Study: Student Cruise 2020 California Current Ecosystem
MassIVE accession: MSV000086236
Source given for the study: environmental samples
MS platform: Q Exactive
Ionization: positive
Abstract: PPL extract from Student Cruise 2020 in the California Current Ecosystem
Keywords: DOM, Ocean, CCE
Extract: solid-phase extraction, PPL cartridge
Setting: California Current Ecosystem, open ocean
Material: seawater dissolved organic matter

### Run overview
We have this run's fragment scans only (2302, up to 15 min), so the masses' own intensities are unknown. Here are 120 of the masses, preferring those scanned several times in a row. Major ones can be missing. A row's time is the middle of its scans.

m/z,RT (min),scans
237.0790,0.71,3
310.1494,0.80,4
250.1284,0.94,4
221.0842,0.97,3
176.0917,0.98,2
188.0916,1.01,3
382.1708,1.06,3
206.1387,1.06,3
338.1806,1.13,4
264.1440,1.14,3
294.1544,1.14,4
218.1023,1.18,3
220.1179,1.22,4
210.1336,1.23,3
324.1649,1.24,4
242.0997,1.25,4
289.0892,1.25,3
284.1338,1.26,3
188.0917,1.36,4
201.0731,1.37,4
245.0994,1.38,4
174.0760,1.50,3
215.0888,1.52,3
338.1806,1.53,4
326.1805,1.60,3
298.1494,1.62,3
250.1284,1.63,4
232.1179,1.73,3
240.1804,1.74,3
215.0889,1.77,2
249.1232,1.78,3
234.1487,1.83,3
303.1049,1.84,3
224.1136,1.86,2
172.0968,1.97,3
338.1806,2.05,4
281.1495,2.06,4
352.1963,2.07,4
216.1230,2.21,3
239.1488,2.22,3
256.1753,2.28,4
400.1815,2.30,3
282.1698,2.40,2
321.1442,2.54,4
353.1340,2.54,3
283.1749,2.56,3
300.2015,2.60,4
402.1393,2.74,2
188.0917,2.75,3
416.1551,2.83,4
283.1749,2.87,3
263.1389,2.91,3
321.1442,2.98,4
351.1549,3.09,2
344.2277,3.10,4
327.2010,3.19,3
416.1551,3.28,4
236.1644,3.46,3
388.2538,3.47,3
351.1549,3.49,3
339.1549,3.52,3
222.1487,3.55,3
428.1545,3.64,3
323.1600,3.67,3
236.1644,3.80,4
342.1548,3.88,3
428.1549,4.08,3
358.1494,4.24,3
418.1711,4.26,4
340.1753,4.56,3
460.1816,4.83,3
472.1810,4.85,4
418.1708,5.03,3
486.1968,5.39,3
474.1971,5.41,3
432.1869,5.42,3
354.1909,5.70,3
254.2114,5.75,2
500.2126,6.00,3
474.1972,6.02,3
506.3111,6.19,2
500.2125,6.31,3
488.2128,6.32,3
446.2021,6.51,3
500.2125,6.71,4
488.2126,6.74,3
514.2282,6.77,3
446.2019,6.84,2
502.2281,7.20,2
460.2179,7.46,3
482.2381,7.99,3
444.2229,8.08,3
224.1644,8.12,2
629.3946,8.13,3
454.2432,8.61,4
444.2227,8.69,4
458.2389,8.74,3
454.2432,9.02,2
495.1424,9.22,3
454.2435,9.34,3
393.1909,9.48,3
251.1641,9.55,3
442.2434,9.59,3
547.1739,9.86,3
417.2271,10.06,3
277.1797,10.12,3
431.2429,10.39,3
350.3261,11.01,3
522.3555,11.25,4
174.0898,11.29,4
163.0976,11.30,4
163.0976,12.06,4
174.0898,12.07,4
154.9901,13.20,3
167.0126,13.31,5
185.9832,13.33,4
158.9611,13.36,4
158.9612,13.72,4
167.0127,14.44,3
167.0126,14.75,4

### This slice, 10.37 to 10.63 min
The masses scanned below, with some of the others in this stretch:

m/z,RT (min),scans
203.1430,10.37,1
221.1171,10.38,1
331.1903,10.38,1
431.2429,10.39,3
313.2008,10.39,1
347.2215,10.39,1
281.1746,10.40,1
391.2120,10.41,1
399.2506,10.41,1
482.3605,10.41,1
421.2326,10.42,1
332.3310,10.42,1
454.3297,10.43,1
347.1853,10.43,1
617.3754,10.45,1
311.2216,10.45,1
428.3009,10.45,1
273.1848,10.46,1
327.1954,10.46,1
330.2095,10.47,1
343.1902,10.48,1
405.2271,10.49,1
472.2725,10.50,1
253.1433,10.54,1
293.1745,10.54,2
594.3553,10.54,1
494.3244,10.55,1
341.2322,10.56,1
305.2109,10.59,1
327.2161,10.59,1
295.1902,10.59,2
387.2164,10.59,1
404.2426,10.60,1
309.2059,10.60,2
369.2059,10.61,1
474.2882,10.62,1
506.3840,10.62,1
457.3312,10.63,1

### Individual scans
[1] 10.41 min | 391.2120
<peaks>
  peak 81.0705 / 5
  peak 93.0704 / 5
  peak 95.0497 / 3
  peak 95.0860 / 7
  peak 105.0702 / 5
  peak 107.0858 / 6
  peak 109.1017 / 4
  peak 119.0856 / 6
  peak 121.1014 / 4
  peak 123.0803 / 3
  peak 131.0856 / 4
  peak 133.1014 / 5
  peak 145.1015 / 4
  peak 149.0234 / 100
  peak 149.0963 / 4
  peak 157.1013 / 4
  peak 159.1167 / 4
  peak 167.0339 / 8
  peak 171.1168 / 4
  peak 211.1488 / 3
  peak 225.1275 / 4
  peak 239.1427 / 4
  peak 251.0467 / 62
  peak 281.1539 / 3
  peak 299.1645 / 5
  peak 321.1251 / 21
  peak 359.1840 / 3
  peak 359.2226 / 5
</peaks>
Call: Ion C22H31O6+, likely [M+H]+ of C22H30O6; structure open.

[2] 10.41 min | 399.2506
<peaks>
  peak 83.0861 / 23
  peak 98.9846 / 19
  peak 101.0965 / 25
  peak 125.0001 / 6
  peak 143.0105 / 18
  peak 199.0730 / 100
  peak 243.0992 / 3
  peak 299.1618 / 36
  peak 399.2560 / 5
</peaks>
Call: Neutral formula C18H39O7P ([M+H]+); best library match Tri(butoxyethyl)phosphate, SMILES O(CCCC)CCOP(=O)(OCCOCCCC)OCCOCCCC.

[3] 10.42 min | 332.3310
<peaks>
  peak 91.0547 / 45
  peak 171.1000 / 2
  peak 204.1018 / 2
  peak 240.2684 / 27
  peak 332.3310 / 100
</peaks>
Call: Benzyl-dimethyl-tetradecylammonium, CCCCCCCCCCCCCC[N+](C)(C)Cc1ccccc1 or a close isomer (C23H42N, [M]+). Class: Benzene and substituted derivatives.

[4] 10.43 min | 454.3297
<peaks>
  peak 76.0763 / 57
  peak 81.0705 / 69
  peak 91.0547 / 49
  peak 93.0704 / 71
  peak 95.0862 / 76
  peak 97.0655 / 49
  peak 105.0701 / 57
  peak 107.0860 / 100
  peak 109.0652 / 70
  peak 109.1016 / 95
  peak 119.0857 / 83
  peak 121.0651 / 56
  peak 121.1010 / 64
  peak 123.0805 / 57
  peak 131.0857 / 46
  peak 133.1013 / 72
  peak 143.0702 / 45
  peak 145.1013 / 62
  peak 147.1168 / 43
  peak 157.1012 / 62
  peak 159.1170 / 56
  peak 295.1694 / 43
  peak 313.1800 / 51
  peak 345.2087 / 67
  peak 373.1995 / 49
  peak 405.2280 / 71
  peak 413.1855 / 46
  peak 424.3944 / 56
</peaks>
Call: Composition C29H44NO3+; not identified further.

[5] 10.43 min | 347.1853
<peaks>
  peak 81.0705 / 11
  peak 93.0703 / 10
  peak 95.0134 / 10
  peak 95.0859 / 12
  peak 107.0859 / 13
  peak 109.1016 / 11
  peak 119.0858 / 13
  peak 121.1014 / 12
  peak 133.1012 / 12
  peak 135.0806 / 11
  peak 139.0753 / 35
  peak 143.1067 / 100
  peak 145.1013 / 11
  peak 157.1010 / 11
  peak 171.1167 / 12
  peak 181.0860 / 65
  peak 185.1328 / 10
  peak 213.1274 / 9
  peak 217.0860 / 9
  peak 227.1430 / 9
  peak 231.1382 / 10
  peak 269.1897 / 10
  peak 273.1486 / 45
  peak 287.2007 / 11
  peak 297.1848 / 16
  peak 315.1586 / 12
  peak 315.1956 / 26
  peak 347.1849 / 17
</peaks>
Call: Composition C20H27O5+; not identified further.

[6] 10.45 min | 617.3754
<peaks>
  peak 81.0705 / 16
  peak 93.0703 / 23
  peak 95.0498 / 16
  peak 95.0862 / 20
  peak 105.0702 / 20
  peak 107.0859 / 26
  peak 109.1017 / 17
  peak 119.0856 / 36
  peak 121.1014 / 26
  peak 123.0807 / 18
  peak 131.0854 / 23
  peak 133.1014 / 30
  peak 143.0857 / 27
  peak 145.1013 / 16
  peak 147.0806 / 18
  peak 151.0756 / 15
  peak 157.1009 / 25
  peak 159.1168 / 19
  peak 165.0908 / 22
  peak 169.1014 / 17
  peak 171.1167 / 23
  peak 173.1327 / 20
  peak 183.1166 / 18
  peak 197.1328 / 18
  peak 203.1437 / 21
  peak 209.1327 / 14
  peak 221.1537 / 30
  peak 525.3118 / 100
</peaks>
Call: Fragments with one fitting formula: 143.0857 C11H11+, 133.1014 C10H13+, 121.1014 C9H13+, 119.0856 C9H11+, 107.0859 C8H11+.

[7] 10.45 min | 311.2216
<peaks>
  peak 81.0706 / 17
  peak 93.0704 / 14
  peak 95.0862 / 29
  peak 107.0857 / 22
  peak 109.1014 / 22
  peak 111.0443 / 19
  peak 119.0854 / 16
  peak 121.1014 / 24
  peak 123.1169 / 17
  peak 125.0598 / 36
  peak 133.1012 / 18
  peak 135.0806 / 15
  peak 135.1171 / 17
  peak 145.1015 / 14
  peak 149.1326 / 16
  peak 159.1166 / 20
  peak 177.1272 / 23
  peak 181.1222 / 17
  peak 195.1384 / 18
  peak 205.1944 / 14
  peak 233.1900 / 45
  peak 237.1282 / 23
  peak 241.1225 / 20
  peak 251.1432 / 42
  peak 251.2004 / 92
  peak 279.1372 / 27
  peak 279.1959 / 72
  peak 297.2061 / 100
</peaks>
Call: Losses from the precursor: CH4O to 279.1959, C2H4O2 to 251.2004. Ion C18H31O4+, likely [M+H]+ of C18H30O4; structure open.

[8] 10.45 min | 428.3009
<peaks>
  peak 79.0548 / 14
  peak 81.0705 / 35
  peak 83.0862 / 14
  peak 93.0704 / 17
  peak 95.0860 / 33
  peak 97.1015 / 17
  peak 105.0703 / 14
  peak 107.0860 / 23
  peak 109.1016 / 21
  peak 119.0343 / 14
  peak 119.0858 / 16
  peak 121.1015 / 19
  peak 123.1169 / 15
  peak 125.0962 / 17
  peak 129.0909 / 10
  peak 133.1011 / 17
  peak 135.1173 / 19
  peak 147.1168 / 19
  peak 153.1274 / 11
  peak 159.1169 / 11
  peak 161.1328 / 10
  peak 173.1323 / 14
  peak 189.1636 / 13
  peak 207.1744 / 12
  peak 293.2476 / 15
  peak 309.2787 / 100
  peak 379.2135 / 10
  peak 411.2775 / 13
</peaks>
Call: Composition C23H42NO6+; not identified further.

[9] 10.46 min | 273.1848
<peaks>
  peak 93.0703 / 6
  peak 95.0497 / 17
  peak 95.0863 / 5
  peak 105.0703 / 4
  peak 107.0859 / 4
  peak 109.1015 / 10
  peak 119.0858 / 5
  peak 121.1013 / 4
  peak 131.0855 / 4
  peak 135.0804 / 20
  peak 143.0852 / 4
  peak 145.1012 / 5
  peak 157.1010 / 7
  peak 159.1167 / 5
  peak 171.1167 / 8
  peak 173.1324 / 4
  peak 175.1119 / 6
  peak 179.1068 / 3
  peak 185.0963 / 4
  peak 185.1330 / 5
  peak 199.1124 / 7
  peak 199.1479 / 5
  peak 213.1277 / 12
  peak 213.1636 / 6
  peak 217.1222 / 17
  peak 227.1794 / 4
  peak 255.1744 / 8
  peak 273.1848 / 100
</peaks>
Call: Composition C18H25O2+; not identified further.

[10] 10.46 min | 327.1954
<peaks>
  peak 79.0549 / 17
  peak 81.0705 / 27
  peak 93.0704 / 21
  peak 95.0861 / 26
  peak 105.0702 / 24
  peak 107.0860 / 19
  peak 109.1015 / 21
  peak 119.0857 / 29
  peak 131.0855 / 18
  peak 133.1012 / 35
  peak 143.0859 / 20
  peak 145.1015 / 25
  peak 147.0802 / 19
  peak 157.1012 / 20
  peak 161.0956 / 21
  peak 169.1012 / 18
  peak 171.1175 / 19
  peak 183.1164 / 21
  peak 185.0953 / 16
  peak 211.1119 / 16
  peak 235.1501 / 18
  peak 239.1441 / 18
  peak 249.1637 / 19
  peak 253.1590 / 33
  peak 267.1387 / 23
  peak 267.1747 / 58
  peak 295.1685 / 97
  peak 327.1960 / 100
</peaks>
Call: Losses from the precursor: C2H4O2 to 267.1747. Composition C21H27O3+; not identified further.

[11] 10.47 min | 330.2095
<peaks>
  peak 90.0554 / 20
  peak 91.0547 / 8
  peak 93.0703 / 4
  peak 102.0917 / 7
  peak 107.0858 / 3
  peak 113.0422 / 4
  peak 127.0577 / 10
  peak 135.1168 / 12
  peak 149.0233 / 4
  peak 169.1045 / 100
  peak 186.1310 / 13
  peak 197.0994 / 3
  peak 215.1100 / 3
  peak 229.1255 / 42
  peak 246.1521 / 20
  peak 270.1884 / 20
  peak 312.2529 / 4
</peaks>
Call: Ion C17H32NO3S+, likely [M+H]+ of C17H31NO3S; structure open. Class: Carboxylic acids and derivatives.

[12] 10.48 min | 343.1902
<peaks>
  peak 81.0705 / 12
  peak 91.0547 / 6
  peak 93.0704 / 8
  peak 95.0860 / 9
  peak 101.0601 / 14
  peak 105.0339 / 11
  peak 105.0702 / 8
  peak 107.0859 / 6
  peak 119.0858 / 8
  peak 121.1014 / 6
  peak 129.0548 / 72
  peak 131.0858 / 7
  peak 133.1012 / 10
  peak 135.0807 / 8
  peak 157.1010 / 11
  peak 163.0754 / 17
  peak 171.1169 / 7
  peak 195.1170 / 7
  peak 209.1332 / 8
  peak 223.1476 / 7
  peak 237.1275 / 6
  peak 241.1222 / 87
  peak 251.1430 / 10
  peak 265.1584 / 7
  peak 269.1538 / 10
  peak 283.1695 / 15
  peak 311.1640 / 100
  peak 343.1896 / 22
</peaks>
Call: Composition C21H27O4+; not identified further.

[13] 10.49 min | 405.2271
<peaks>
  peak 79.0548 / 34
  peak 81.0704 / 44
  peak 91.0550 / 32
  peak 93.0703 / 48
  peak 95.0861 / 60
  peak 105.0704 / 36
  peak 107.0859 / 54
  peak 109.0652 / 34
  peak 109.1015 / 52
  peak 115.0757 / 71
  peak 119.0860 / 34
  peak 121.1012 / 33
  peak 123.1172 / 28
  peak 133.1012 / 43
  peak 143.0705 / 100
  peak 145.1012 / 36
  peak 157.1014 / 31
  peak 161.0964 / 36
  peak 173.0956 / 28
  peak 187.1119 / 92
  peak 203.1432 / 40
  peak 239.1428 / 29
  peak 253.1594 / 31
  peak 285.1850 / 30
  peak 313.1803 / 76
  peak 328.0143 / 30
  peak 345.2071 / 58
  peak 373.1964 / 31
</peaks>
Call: Losses from the precursor: C2H4O2 to 345.2071. Fragments with one fitting formula: 143.0705 C7H11O3+, 115.0757 C6H11O2+, 109.1015 C8H13+, 107.0859 C8H11+, 95.0861 C7H11+. Candidate ion formulas, none certain: C23H33O6+ 0.90. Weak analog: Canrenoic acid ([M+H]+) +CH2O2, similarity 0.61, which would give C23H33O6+.

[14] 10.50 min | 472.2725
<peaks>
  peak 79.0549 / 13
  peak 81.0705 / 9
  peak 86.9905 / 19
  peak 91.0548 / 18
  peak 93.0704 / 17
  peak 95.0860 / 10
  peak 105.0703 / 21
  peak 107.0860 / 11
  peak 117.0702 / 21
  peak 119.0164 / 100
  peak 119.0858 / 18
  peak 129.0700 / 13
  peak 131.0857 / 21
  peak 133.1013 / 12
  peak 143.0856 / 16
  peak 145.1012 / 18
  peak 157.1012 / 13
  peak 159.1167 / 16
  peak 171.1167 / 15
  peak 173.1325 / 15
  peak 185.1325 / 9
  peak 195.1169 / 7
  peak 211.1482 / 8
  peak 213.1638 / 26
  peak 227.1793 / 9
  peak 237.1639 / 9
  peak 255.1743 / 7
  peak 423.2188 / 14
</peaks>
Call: Ion C24H42NO6S+, likely [M+NH4]+ of C24H38O6S; structure open.

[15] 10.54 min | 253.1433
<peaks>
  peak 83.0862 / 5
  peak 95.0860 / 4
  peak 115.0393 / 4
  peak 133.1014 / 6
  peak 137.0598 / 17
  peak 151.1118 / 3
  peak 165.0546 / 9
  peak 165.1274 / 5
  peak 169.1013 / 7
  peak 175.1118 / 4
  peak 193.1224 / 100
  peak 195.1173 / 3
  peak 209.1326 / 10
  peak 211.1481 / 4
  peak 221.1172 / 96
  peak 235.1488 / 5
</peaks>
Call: Ion C14H21O4+, likely [M+H]+ of C14H20O4; structure open.
Structure candidates for C14H20O4 [M+H]+, most likely first: COC(=O)CCC(=O)C1=C(C)C(=O)CCC1(C)C (in silico) 0.09 | COC(=O)C1(C)CC2C(=O)CC1(C)C(=O)C2(C)C 0.07 | something else 0.84

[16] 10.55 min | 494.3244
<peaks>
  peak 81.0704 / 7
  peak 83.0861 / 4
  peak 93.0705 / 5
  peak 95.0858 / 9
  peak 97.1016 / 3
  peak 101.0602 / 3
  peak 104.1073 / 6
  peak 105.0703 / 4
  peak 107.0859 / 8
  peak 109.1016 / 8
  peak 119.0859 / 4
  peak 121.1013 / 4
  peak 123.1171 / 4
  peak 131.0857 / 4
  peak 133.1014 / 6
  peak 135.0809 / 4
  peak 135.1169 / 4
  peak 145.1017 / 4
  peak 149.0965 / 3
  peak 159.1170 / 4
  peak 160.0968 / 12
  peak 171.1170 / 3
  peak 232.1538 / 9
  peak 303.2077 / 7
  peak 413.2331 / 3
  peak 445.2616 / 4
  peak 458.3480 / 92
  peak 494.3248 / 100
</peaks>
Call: Fragments with one fitting formula: 109.1016 C8H13+, 107.0859 C8H11+, 104.1073 C5H14NO+, 95.0858 C7H11+, 81.0704 C6H9+.

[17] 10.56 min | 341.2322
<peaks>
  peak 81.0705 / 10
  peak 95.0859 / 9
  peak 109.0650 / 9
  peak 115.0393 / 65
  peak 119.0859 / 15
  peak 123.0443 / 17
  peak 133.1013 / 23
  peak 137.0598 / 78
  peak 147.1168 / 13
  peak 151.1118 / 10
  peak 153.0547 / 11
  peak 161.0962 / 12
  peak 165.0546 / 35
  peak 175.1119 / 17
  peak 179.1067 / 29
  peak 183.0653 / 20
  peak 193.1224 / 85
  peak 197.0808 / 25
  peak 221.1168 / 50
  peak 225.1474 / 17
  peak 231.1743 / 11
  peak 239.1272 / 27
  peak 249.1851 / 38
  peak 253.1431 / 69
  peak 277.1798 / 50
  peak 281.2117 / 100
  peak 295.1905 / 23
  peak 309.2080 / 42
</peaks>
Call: Losses from the precursor: CH4O to 309.2080, C2H6O to 295.1905, C2H4O2 to 281.2117. Ion C19H33O5+, likely [M+H]+ of C19H32O5; structure open.

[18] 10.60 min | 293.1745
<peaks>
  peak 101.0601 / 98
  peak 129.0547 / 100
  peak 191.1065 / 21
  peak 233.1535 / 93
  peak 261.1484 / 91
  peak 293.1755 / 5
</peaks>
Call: Ion C17H25O4+, likely [M+H]+ of C17H24O4; structure open.
Structure candidates for C17H24O4 [M+H]+, most likely first: COC(=O)CCCC(=O)c1cc(C(C)C)c(OC)cc1C 0.11 | methyl 5-(4-ethoxy-2,3,6-trimethylphenyl)-5-oxopentanoate, CCOc1cc(C)c(C(=O)CCCC(=O)OC)c(C)c1C 0.06 | something else 0.83

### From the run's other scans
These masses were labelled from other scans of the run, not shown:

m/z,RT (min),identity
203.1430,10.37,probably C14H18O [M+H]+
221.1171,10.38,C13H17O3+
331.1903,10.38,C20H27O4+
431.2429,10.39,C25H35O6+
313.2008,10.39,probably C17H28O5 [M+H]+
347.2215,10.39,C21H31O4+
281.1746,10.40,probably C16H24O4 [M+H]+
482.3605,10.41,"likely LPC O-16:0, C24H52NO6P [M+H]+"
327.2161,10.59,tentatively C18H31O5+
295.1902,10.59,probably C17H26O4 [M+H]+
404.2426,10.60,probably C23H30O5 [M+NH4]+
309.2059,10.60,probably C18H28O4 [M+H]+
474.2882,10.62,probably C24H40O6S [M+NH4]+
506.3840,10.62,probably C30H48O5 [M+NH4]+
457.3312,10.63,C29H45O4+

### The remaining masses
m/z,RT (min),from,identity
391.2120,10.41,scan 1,probably C22H30O6 [M+H]+
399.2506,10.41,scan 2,"putatively Tri(butoxyethyl)phosphate, C18H39O7P [M+H]+, usually a lab contaminant"
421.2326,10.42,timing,"probably [M+Na]+ of the molecule that gives 399.2506 (putatively Tri(butoxyethyl)phosphate), usually a lab contaminant"
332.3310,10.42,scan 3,"Benzyl-dimethyl-tetradecylammonium or an isomer, C23H42N [M]+, usually a lab contaminant"
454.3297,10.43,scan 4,C29H44NO3+
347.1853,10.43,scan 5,C20H27O5+
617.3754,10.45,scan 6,unlabelled
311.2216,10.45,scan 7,probably C18H30O4 [M+H]+
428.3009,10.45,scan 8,C23H42NO6+
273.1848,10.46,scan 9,C18H25O2+
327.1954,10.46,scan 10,C21H27O3+
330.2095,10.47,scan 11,probably C17H31NO3S [M+H]+
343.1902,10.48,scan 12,C21H27O4+
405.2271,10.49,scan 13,unlabelled
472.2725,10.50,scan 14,probably C24H38O6S [M+NH4]+
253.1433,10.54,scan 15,probably C14H20O4 [M+H]+
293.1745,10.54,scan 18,probably C17H24O4 [M+H]+
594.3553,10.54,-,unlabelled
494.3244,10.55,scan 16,unlabelled
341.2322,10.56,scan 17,probably C19H32O5 [M+H]+
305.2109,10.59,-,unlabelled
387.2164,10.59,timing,probably [M+H]+ of the molecule that gives 404.2426 (C23H30O5)
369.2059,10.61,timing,probably [M+H-H2O]+ of the molecule that gives 404.2426 (C23H30O5)

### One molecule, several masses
- At 10.41 min, 2 masses probably come from one molecule, putatively Tri(butoxyethyl)phosphate (C18H39O7P), usually a lab contaminant: 399.2506 [M+H]+ and 421.2326 [M+Na]+.
- At 10.60 min, 3 masses probably come from one molecule, C23H30O5: 404.2426 [M+NH4]+, 387.2164 [M+H]+ and 369.2059 [M+H-H2O]+.